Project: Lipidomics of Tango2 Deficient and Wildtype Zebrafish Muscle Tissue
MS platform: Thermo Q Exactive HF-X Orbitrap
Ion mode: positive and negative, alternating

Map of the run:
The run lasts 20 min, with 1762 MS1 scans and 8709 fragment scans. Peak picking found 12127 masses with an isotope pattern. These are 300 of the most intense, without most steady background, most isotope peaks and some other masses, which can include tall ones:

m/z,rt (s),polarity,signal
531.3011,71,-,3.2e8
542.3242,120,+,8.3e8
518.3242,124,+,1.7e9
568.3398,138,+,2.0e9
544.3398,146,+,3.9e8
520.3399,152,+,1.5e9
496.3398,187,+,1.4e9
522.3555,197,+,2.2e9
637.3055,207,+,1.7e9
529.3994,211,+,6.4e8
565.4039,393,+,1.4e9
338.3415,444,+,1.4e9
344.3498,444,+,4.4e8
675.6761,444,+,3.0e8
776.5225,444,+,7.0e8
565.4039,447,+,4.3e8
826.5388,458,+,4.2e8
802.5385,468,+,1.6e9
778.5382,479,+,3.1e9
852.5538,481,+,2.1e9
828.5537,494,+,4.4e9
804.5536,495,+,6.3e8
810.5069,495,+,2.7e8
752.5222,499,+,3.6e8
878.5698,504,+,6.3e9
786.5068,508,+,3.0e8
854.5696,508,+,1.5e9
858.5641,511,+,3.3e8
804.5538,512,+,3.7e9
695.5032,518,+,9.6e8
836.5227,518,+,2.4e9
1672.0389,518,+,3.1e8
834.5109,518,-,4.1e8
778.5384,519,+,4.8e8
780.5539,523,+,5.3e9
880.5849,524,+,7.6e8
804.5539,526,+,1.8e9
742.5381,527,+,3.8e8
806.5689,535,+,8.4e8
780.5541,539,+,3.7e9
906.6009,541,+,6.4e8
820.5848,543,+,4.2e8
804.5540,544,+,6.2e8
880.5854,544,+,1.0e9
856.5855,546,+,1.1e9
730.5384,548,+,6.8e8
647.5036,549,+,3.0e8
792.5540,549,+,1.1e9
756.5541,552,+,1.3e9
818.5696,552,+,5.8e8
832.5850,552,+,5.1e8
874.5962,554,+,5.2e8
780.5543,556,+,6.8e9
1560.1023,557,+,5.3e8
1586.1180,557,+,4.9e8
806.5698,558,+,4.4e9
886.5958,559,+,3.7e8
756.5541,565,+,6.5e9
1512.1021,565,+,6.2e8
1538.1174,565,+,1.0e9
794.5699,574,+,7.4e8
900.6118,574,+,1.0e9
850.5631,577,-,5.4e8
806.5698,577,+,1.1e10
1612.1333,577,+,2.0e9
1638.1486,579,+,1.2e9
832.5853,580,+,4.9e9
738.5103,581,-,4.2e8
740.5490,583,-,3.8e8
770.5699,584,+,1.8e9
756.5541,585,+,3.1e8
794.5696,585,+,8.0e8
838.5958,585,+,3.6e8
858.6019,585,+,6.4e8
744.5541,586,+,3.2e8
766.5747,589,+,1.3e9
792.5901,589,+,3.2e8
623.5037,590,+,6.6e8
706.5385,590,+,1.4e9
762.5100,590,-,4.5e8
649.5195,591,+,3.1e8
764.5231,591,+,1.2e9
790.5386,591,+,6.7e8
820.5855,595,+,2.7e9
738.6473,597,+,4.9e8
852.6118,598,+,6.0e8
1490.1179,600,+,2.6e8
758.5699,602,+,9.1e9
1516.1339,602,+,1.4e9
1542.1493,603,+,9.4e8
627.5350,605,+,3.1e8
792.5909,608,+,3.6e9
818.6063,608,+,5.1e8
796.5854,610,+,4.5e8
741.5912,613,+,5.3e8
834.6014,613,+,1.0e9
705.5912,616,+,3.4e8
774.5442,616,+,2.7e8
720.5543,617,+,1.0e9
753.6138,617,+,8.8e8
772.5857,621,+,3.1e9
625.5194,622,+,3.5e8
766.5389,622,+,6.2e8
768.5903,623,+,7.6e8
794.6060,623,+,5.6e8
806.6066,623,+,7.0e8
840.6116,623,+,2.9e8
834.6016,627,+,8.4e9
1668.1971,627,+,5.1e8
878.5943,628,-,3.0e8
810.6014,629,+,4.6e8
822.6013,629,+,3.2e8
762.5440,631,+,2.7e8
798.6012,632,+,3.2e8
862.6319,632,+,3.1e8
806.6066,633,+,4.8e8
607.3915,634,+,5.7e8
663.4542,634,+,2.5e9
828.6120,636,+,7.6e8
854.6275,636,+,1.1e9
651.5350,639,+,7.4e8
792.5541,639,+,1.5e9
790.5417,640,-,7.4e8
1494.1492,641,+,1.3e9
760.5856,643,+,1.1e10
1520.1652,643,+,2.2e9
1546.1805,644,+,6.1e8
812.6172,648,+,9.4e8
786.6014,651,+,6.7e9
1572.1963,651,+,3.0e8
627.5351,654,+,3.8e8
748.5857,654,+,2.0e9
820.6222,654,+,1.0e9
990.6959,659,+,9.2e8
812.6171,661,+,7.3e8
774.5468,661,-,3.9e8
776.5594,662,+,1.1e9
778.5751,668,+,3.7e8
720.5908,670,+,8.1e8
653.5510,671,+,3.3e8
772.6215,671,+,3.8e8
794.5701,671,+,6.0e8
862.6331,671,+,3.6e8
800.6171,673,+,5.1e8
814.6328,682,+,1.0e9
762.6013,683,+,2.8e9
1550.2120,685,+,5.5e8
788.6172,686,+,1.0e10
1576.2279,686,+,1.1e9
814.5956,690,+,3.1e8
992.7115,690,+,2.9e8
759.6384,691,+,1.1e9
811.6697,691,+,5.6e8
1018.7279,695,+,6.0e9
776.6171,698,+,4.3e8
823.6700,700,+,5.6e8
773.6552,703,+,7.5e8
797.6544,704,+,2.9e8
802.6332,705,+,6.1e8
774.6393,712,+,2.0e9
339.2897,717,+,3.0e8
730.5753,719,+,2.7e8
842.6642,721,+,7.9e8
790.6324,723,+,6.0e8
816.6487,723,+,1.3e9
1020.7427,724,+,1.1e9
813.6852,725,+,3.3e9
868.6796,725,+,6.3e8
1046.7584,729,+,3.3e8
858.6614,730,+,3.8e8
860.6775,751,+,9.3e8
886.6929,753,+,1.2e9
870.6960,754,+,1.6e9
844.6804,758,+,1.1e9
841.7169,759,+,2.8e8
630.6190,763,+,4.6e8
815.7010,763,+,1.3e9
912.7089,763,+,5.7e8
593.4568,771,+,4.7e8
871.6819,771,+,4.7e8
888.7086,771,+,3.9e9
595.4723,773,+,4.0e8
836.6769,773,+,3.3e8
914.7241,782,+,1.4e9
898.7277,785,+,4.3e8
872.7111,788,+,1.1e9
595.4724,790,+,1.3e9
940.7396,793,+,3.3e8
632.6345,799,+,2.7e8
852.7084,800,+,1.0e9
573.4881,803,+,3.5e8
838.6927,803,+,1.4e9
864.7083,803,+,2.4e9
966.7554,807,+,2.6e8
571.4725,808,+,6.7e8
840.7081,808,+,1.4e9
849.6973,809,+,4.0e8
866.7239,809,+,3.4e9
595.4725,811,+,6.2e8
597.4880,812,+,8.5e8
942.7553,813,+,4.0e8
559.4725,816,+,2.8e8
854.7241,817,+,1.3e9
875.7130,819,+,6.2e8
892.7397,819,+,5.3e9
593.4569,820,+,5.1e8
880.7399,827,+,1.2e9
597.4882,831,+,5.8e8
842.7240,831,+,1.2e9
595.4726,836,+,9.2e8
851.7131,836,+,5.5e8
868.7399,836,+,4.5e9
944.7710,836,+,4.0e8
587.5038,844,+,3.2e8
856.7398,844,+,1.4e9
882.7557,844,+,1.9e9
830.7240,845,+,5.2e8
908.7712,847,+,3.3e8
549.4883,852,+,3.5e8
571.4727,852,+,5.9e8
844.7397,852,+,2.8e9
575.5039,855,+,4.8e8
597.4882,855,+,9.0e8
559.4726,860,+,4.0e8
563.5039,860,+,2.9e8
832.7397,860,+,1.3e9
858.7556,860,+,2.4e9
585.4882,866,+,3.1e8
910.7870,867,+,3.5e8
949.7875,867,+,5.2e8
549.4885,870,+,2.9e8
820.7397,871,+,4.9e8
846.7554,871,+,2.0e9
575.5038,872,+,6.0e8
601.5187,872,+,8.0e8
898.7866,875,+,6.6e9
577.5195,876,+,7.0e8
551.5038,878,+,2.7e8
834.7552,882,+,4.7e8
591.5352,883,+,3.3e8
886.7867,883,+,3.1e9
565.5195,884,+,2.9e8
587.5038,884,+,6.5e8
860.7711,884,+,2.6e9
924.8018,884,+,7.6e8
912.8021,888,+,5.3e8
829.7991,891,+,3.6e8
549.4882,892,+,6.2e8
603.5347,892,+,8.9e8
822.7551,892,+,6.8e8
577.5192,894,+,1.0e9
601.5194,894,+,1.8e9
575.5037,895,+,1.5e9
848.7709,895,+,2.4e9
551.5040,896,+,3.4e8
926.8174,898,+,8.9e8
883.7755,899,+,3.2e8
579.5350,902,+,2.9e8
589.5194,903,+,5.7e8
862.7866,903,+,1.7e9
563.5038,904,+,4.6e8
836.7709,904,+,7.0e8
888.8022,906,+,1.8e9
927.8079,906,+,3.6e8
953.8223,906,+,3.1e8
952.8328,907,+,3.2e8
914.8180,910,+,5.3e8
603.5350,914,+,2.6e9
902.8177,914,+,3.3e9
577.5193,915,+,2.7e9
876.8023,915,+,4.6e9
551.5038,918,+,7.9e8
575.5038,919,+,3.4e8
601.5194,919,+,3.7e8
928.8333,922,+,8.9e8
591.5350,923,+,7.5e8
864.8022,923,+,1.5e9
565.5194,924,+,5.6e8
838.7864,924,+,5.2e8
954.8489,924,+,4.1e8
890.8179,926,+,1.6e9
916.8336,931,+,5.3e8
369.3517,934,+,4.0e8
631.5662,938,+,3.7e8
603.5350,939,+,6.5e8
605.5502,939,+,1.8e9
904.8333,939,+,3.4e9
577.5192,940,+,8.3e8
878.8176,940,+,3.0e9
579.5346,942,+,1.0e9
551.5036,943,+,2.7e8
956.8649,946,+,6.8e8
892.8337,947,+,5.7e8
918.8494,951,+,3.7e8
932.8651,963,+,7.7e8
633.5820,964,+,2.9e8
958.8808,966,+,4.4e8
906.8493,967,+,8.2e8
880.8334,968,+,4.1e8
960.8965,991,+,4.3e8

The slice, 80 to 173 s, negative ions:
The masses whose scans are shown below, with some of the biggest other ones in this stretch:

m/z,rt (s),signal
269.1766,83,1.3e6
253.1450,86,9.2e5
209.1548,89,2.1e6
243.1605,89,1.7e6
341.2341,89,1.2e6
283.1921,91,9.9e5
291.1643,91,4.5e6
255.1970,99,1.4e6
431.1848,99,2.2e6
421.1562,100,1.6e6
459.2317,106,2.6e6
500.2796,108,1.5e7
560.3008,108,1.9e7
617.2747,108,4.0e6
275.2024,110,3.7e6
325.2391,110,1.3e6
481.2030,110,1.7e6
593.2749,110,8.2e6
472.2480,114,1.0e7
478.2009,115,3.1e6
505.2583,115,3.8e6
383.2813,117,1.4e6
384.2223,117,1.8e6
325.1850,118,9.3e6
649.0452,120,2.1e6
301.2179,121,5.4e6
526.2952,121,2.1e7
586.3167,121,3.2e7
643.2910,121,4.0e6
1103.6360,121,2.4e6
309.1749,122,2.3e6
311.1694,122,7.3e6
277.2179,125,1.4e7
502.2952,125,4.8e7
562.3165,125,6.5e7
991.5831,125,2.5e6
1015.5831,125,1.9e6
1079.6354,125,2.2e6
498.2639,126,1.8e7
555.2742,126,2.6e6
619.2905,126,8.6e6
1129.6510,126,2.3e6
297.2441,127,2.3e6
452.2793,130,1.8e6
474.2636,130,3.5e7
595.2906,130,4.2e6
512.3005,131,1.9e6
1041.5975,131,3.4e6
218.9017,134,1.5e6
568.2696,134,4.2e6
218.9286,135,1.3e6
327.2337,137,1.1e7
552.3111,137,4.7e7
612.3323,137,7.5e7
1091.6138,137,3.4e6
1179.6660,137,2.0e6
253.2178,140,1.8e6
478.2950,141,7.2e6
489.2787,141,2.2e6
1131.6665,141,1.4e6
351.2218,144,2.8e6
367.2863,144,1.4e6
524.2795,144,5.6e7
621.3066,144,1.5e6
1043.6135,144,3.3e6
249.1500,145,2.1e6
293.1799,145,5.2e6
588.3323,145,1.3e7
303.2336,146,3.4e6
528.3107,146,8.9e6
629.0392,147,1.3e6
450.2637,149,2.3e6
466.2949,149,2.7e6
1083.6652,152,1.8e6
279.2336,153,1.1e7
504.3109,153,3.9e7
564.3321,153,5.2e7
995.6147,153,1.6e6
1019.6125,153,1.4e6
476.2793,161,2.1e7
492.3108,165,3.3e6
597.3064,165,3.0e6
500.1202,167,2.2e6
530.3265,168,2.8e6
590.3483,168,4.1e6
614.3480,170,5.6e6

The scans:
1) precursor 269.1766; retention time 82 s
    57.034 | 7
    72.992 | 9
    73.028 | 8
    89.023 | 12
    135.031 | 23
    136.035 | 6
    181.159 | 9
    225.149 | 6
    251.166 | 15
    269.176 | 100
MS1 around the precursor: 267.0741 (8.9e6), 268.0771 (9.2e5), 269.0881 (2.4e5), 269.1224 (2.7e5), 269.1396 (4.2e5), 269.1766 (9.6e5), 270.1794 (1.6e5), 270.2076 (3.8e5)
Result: Best ion formula, uncertain: C15H25O4-.

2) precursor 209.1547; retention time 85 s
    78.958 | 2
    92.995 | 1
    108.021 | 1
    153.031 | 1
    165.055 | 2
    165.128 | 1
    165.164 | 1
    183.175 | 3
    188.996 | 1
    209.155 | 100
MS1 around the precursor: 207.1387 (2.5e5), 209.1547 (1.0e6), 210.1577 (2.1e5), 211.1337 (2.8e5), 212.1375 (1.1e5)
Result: Best ion formula, uncertain: C13H21O2-. Another ion of the same compound would help confirm this.

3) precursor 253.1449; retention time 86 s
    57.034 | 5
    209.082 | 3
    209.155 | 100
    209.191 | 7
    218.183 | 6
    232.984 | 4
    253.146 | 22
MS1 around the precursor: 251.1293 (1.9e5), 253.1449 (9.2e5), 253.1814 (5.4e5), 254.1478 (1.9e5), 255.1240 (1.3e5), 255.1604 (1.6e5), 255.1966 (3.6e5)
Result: Ion formula C14H21O4-; adduct and structure open.
Assigned peaks: 209.155 C13H21O2- (loss of CO2); 253.146 precursor

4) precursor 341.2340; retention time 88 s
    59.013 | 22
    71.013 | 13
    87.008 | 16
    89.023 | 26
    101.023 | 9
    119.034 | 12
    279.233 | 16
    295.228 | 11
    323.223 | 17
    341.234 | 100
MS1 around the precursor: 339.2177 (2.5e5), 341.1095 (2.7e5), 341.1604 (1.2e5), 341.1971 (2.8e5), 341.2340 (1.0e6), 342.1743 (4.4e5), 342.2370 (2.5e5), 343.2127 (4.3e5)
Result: Best ion formula, uncertain: C19H33O5-.

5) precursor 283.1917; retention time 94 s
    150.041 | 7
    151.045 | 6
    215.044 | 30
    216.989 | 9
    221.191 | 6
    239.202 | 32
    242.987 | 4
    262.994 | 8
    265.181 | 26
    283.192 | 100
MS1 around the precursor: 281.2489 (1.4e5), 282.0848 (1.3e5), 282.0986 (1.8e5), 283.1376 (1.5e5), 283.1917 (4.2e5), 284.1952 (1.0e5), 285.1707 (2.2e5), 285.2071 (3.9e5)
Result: Likely formula C16H28O4 ([M-H]-, ion C16H27O4-).

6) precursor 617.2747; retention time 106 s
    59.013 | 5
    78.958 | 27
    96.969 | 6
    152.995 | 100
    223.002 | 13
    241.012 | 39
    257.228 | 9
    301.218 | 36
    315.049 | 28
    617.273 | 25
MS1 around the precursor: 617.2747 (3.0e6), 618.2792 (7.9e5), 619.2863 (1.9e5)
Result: Fragments are those of a lysophosphatidylinositol. Mass fits LPI 20:5, C29H47O12P, as [M-H]-. The chain is known only by its carbons and double bonds.
Assigned peaks: 223.002 C6H8O7P-; 241.012 C6H10O8P-; 257.228 C19H29-; 301.218 C20H29O2-; 315.049 C9H16O10P-; 617.273 precursor

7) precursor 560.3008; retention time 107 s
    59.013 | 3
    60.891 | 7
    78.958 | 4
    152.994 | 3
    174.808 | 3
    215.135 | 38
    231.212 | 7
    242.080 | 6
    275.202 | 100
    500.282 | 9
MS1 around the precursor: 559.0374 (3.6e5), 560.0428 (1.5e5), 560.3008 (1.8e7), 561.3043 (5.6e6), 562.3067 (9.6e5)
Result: Level 3: LPC 18:4 | C26H46NO7P | [M+HCOO]-. Double-bond position and branching are not determined.
Assigned peaks: 231.212 C17H27-; 275.202 C18H27O2-; 500.282 C25H43NO7P- (loss of C2H4O2)

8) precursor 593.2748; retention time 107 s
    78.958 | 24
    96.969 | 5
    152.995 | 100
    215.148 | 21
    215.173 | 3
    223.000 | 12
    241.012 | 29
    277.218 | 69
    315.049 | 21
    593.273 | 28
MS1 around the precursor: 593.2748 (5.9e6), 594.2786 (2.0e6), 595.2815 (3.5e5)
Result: Fragments are those of a lysophosphatidylinositol. Mass fits LPI 18:3, C27H47O12P, as [M-H]-.
Assigned peaks: 241.012 C6H10O8P-; 277.218 C18H29O2-; 315.049 C9H16O10P-; 593.273 precursor

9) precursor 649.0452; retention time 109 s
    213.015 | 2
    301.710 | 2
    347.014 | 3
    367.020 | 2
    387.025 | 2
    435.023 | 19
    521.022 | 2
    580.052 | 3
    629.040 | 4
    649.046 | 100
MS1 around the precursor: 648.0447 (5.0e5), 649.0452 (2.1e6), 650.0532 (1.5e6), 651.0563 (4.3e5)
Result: Precursor loses HF to 629.040. No formula scored well. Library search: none.

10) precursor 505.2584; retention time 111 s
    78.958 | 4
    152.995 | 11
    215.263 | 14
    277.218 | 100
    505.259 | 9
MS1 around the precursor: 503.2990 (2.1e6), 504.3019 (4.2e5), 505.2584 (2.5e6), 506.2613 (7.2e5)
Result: lysophosphatidylglycerol; LPG 18:3; C24H43O9P; [M-H]-. Double-bond position and branching are not determined.
Assigned peaks: 277.218 C18H29O2-; 505.259 precursor

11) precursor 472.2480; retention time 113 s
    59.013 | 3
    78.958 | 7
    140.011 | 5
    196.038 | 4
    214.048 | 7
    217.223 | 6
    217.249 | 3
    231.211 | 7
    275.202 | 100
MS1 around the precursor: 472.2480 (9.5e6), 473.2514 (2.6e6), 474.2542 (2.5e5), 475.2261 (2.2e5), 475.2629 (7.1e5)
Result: Fragments are those of a lysophosphatidylethanolamine. Mass fits LPE 18:4, C23H40NO7P, as [M-H]-. Double-bond position and branching are not determined.
Assigned peaks: 196.038 C5H11NO5P-; 275.202 C18H27O2-

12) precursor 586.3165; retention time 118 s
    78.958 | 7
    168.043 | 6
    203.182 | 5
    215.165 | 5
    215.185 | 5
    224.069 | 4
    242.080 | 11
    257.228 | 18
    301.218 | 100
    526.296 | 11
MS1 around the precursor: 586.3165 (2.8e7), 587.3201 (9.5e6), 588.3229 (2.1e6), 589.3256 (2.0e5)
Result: LPC 20:5, C28H48NO7P, [M+HCOO]-; lysophosphatidylcholine by its class-specific fragments.
Assigned peaks: 168.043 C4H11NO4P-; 203.182 C15H23-; 242.080 C7H17NO6P-; 257.228 C19H29-; 301.218 C20H29O2-; 526.296 C27H45NO7P- (loss of C2H4O2)

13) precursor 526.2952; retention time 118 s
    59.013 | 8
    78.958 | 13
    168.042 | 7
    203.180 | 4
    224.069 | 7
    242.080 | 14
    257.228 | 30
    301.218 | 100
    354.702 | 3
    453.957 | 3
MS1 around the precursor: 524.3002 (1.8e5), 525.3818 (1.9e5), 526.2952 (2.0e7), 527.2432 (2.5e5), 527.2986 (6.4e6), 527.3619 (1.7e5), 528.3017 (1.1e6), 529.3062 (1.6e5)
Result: Comes out with scan 12, whose fragments include this mass, so it may be a piece broken off in the ion source. Going by this scan only: Likely formula C27H46NO7P ([M-H]-, ion C27H45NO7P-). Likely class: Glycerophospholipids.
Structure candidates for C27H46NO7P [M-H]-, most likely first: 0.15 CCC=CCC=CCC=CCC=CCC=CCCCC(=O)OCC(O)COP(=O)(O)OCCN(C)C (in silico); 0.85 none of these
Assigned peaks: 242.080 C7H17NO6P-; 257.228 C19H29-; 301.218 C20H29O2-

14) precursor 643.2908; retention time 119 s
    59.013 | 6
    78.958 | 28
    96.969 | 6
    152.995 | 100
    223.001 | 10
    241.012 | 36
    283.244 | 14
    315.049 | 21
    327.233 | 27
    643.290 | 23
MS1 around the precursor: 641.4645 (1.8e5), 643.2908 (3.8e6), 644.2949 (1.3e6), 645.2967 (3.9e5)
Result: [M-H]- of LPI 22:6, C31H49O12P (rule-based lipid annotation).
Assigned peaks: 223.001 C6H8O7P-; 241.012 C6H10O8P-; 283.244 C21H31-; 315.049 C9H16O10P-; 643.290 precursor

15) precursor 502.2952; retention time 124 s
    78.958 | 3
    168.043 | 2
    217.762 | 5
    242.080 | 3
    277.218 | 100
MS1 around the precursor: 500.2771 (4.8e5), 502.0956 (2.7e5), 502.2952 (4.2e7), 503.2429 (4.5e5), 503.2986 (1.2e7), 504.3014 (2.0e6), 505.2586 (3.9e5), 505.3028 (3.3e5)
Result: Likely formula C25H46NO7P ([M-H]-, ion C25H45NO7P-).
Structure candidates for C25H46NO7P [M-H]-, most likely first: 0.43 CCC=CCC=CCC=CCCCCCCCC(=O)OCC(O)COP(=O)(O)OCCN(C)C; 0.57 none of these
Assigned peaks: 277.218 C18H29O2-

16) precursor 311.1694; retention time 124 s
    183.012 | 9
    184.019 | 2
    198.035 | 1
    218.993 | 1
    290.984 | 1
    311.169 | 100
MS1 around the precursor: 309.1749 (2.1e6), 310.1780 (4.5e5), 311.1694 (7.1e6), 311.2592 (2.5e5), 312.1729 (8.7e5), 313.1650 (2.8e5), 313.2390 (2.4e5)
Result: Ion formula C17H27O3S-; adduct and structure open. A better scan would help confirm this.

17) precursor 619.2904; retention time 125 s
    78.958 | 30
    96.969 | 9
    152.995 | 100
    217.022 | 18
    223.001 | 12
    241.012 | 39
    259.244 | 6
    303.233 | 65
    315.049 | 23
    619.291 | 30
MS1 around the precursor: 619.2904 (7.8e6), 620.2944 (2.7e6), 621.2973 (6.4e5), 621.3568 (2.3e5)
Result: LPI 20:4, C29H49O12P, [M-H]-; lysophosphatidylinositol by its class-specific fragments.
Assigned peaks: 241.012 C6H10O8P-; 259.244 C19H31-; 303.233 C20H31O2-; 315.049 C9H16O10P-; 619.291 precursor

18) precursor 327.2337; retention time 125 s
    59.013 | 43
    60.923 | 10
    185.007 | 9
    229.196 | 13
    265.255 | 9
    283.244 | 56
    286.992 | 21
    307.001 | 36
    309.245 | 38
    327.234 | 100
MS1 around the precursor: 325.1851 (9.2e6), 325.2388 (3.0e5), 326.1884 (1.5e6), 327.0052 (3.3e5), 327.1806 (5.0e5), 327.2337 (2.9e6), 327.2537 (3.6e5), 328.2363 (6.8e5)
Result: Ion formula C22H31O2-; adduct and structure open. Possibly formed in the source.

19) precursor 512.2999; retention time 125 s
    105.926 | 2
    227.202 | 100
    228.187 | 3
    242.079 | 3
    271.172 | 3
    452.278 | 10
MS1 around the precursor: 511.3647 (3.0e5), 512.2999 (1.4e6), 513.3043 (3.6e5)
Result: LPC 14:0, C22H46NO7P, [M+HCOO]-; lysophosphatidylcholine by its class-specific fragments. Branching and the place of the chain on the backbone are not determined.

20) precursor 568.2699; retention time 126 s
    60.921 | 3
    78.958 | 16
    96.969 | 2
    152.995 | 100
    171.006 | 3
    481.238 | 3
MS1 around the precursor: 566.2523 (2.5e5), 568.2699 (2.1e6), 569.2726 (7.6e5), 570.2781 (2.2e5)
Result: Tentative formulas, best first: C27H42N3O8S-, score 0.19. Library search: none.

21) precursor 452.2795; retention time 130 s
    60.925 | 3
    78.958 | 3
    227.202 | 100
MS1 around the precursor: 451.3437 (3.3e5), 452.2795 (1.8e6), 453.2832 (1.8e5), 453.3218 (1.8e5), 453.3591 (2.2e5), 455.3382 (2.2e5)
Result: Ion formula C21H43NO7P-; adduct and structure open. Likely class: Glycerophospholipids. Possibly formed in the source.
Assigned peaks: 227.202 C14H27O2-

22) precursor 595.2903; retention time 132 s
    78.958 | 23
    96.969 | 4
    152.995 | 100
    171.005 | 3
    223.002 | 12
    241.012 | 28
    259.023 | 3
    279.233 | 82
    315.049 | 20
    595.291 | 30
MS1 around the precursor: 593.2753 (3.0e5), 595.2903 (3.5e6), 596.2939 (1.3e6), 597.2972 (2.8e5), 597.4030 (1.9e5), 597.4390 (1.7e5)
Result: lysophosphatidylinositol; LPI 18:2; C27H49O12P; [M-H]-.
Assigned peaks: 223.002 C6H8O7P-; 241.012 C6H10O8P-; 279.233 C18H31O2-; 315.049 C9H16O10P-; 595.291 precursor

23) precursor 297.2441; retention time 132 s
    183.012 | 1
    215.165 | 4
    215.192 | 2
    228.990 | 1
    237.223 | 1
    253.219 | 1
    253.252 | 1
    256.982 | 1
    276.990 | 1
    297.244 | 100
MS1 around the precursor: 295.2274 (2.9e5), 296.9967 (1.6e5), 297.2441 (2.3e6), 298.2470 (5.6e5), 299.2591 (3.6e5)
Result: Ion formula C18H33O3-; adduct and structure open.
Assigned peaks: 215.165 C12H23O3- (loss of C6H10); 237.223 C16H29O- (loss of C2H4O2); 253.219 C16H29O2- (loss of C2H4O); 297.244 precursor

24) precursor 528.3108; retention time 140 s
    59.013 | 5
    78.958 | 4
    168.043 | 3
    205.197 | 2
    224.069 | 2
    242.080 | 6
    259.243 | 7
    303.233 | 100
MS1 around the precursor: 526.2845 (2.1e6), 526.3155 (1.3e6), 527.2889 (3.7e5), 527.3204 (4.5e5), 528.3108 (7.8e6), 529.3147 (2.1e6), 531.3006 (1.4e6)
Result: Likely formula C27H48NO7P ([M-H]-, ion C27H47NO7P-).
Assigned peaks: 242.080 C7H17NO6P-; 303.233 C20H31O2-

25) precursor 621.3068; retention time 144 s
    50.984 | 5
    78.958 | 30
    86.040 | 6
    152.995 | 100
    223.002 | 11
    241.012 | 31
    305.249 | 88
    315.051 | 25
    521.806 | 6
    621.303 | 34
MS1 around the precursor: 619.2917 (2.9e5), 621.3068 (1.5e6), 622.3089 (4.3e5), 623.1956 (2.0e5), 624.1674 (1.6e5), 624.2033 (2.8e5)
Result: [M-H]- of LPI 20:3, C29H51O12P (rule-based lipid annotation).
Assigned peaks: 223.002 C6H8O7P-; 241.012 C6H10O8P-; 305.249 C20H33O2-; 621.303 precursor

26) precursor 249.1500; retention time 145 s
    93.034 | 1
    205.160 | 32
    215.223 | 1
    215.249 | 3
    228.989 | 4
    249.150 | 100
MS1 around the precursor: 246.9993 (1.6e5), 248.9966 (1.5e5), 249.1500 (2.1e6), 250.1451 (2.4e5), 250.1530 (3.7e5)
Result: Likely formula C15H22O3 ([M-H]-, ion C15H21O3-).
Assigned peaks: 205.160 C14H21O- (loss of CO2); 249.150 precursor

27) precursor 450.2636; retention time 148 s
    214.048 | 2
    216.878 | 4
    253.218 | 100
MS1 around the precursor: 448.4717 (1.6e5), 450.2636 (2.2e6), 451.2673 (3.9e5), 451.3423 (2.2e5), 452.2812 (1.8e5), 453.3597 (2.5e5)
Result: lysophosphatidylethanolamine; LPE 16:1; C21H42NO7P; [M-H]-.
Assigned peaks: 253.218 C16H29O2-

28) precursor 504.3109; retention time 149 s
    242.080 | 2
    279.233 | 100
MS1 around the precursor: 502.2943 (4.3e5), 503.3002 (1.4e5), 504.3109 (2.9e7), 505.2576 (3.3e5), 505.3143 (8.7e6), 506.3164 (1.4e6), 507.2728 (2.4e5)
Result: Likely formula C25H48NO7P ([M-H]-, ion C25H47NO7P-). Likely class: Glycerophospholipids.
Structure candidates for C25H48NO7P [M-H]-, most likely first: 0.13 CCCCCC=CCC=CCCCCCCCC(=O)OCC(O)COP(=O)(O)OCCN(C)C (in silico); 0.13 CCCCCC=CCC=CCCCCCCCC(=O)OC(CO)COP(=O)(O)OCCN(C)C; 0.74 none of these
Assigned peaks: 279.233 C18H31O2-

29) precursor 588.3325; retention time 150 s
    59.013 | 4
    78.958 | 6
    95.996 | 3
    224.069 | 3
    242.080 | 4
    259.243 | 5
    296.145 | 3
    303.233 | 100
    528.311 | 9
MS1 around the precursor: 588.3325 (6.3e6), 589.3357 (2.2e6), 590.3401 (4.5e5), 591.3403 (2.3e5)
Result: LPC 20:4, C28H50NO7P, [M+HCOO]-; lysophosphatidylcholine by its class-specific fragments.
Assigned peaks: 242.080 C7H17NO6P-; 303.233 C20H31O2-; 528.311 C27H47NO7P- (loss of C2H4O2)

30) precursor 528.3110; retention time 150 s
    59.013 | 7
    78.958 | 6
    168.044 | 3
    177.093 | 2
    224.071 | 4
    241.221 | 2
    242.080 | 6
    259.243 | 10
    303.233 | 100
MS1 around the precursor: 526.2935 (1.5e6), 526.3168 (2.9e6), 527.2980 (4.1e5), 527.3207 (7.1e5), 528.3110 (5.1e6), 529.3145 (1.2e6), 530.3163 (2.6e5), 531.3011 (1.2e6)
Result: Likely formula C27H48NO7P ([M-H]-, ion C27H47NO7P-).
Assigned peaks: 224.071 C7H15NO5P-; 242.080 C7H17NO6P-; 303.233 C20H31O2-

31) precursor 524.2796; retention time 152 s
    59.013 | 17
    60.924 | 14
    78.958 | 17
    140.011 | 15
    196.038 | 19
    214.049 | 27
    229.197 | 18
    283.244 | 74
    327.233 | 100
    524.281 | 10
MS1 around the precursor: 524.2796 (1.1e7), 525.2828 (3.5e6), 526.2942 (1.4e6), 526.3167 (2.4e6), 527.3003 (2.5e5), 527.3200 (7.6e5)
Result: Fragments are those of a lysophosphatidylethanolamine. Mass fits LPE 22:6, C27H44NO7P, as [M-H]-.
Assigned peaks: 140.011 C6H4O4-•; 214.049 C5H13NO6P-; 229.197 C17H25-; 283.244 C21H31-; 327.233 C22H31O2-; 524.281 precursor

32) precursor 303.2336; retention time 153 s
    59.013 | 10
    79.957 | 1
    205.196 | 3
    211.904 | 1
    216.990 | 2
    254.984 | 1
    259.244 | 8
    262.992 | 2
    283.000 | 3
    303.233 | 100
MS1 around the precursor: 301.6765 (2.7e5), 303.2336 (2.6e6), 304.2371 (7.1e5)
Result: Comes out with scan 29, whose fragments include this mass, so it may be a piece broken off in the ion source. From this scan alone: Ion formula C20H31O2-; adduct and structure open.

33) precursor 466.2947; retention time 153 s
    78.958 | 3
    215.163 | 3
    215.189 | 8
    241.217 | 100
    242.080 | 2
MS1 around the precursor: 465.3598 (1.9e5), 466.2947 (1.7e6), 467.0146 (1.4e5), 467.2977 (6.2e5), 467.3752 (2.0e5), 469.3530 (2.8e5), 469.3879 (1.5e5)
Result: Likely formula C22H46NO7P ([M-H]-, ion C22H45NO7P-). Likely class: Glycerophospholipids.
Structure candidates for C22H46NO7P [M-H]-, most likely first: 0.14 CCCCCCCCCCCCCCC(=O)OCC(O)COP(=O)(O)OCCN(C)C (in silico); 0.04 CC(C)CCCCCCCCCC(C)C(=O)OCC(O)COP(=O)(O)OCCN(C)C; 0.82 none of these
Assigned peaks: 241.217 C15H29O2-

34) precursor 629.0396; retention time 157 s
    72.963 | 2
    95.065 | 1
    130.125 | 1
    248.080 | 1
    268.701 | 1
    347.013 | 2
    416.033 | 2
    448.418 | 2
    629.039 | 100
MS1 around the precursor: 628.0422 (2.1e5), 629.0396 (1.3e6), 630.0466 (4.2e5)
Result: Reads as inorganic or metal-containing ion. A better scan would help confirm this.

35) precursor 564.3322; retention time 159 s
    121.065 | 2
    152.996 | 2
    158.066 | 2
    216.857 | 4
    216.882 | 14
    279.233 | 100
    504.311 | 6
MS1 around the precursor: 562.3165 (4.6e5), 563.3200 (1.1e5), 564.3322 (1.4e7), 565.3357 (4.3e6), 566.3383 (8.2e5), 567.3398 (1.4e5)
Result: LPC 18:2, C26H50NO7P, [M+HCOO]-; lysophosphatidylcholine by its class-specific fragments. Double-bond position and branching are not determined.
Assigned peaks: 279.233 C18H31O2-; 504.311 C25H47NO7P- (loss of C2H4O2)

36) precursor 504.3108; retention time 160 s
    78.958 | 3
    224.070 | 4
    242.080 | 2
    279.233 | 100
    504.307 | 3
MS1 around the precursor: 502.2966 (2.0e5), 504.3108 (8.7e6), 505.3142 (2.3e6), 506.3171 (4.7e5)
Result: Likely formula C25H48NO7P ([M-H]-, ion C25H47NO7P-).
Structure candidates for C25H48NO7P [M-H]-, most likely first: 0.13 CCCCCC=CCC=CCCCCCCCC(=O)OCC(O)COP(=O)(O)OCCN(C)C (in silico); 0.13 CCCCCC=CCC=CCCCCCCCC(=O)OC(CO)COP(=O)(O)OCCN(C)C; 0.74 none of these
Assigned peaks: 279.233 C18H31O2-; 504.307 precursor

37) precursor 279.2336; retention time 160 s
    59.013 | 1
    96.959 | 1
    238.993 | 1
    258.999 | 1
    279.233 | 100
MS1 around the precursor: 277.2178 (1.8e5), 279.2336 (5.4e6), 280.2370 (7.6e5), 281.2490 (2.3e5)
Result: Appears at about the same time as scan 35, whose fragments include this mass, so it may be a piece formed before the scan. From this scan alone: Ion formula C18H31O2-; adduct and structure open. Possibly formed in the source.

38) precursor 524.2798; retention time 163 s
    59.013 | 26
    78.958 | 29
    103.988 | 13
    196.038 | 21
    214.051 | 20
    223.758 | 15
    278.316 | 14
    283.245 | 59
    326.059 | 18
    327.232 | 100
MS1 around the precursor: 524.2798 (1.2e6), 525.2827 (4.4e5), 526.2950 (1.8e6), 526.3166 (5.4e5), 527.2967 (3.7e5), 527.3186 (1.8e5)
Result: lysophosphatidylethanolamine; LPE 22:6; C27H44NO7P; [M-H]-. The chain is known only by its carbons and double bonds.
Assigned peaks: 196.038 C5H11NO5P-; 283.245 C21H31-; 327.232 C15H36O5P-

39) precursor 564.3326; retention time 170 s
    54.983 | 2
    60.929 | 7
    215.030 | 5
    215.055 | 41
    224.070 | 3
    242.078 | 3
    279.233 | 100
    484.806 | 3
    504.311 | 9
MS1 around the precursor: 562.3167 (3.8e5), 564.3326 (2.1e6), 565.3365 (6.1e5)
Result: [M+HCOO]- of LPC 18:2, C26H50NO7P (rule-based lipid annotation). Double-bond position and branching are not determined.
Assigned peaks: 279.233 C18H31O2-; 504.311 C25H47NO7P- (loss of C2H4O2)

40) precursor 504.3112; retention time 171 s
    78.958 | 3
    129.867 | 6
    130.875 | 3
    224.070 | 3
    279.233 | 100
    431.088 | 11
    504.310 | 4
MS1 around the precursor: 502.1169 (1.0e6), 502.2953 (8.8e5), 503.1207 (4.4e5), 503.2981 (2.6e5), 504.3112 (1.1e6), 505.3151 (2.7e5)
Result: Best ion formula, uncertain: C25H47NO7P-. Another ion of the same compound would help confirm this.
Assigned peaks: 279.233 C18H31O2-; 504.310 precursor

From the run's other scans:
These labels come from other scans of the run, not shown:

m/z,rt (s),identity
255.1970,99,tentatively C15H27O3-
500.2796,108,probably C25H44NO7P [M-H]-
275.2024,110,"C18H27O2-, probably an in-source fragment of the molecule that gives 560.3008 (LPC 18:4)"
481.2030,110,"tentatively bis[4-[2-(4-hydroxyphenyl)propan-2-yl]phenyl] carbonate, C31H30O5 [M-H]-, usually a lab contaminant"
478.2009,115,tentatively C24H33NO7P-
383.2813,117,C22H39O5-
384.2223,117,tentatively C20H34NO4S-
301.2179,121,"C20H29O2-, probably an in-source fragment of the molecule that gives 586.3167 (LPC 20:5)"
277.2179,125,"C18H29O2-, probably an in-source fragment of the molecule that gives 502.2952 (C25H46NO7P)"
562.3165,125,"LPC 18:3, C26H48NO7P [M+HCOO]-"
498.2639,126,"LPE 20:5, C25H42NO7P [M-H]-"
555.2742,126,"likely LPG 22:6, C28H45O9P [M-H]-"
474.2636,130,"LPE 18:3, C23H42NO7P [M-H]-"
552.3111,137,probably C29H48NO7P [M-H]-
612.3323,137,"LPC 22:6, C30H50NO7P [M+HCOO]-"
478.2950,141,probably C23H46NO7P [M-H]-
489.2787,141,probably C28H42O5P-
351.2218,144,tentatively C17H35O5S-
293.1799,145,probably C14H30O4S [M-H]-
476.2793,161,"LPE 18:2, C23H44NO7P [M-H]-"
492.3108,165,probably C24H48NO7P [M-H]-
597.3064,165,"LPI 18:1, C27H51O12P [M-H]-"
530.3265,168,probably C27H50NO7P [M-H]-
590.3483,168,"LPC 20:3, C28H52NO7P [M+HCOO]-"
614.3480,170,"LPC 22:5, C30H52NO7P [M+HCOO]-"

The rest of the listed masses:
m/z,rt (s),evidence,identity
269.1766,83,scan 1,tentatively C15H25O4-
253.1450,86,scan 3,C14H21O4-
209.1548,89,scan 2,tentatively C13H21O2-
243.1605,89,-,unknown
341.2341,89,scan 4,tentatively C19H33O5-
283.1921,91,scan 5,probably C16H28O4 [M-H]-
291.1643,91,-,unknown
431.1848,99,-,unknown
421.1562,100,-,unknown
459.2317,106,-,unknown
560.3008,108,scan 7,"LPC 18:4, C26H46NO7P [M+HCOO]-"
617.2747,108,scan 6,"LPI 20:5, C29H47O12P [M-H]-"
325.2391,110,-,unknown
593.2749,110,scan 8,"LPI 18:3, C27H47O12P [M-H]-"
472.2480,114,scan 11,"LPE 18:4, C23H40NO7P [M-H]-"
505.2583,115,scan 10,"LPG 18:3, C24H43O9P [M-H]-"
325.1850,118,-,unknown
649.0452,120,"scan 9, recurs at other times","unknown (perhaps background, or a peak's tail)"
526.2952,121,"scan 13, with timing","C27H45NO7P-, probably an in-source fragment of the molecule that gives 586.3167 (LPC 20:5)"
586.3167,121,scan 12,"LPC 20:5, C28H48NO7P [M+HCOO]-"
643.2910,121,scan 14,"LPI 22:6, C31H49O12P [M-H]-"
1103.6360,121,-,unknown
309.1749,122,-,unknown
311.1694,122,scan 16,probably C17H27O3S-
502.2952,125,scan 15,probably C25H46NO7P [M-H]-
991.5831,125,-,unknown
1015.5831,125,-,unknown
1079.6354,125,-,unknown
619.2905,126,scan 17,"LPI 20:4, C29H49O12P [M-H]-"
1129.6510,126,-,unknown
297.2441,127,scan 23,C18H33O3-
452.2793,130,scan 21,C21H43NO7P-
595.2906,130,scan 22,"LPI 18:2, C27H49O12P [M-H]-"
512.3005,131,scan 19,"LPC 14:0, C22H46NO7P [M+HCOO]-"
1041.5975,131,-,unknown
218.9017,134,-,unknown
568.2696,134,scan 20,unknown
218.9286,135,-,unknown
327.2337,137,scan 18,probably C22H31O2-
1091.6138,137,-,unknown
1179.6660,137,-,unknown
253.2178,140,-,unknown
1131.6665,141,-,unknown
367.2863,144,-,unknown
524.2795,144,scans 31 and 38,"LPE 22:6, C27H44NO7P [M-H]-"
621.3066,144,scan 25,"LPI 20:3, C29H51O12P [M-H]-"
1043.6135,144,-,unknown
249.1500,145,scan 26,probably C15H22O3 [M-H]-
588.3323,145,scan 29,"LPC 20:4, C28H50NO7P [M+HCOO]-"
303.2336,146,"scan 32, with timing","C20H31O2-, probably an in-source fragment of the molecule that gives 588.3323 (LPC 20:4)"
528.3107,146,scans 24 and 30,probably C27H48NO7P [M-H]-
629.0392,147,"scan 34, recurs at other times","probably an inorganic or metal-containing ion (perhaps background, or a peak's tail)"
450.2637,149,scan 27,"LPE 16:1, C21H42NO7P [M-H]-"
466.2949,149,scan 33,probably C22H46NO7P [M-H]-
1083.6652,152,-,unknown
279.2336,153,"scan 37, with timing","C18H31O2-, probably an in-source fragment of the molecule that gives 564.3321 (LPC 18:2)"
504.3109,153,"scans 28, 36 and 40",probably C25H48NO7P [M-H]-
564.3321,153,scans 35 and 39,"LPC 18:2, C26H50NO7P [M+HCOO]-"
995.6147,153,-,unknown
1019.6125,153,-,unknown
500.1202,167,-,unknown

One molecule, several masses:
- At 108 s, 2 masses probably come from one molecule, LPC 18:4 (C26H46NO7P): 560.3008 [M+HCOO]- and 275.2024 fragment.
- At 121 s, 3 masses probably come from one molecule, LPC 20:5 (C28H48NO7P): 586.3167 [M+HCOO]-, 301.2179 fragment and 526.2952 fragment.
- At 125 s, 2 masses probably come from one molecule, C25H46NO7P: 502.2952 [M-H]- and 277.2179 fragment.
- At 145 s, 2 masses probably come from one molecule, LPC 20:4 (C28H50NO7P): 588.3323 [M+HCOO]- and 303.2336 fragment.
- At 153 s, 2 masses probably come from one molecule, LPC 18:2 (C26H50NO7P): 564.3321 [M+HCOO]- and 279.2336 fragment.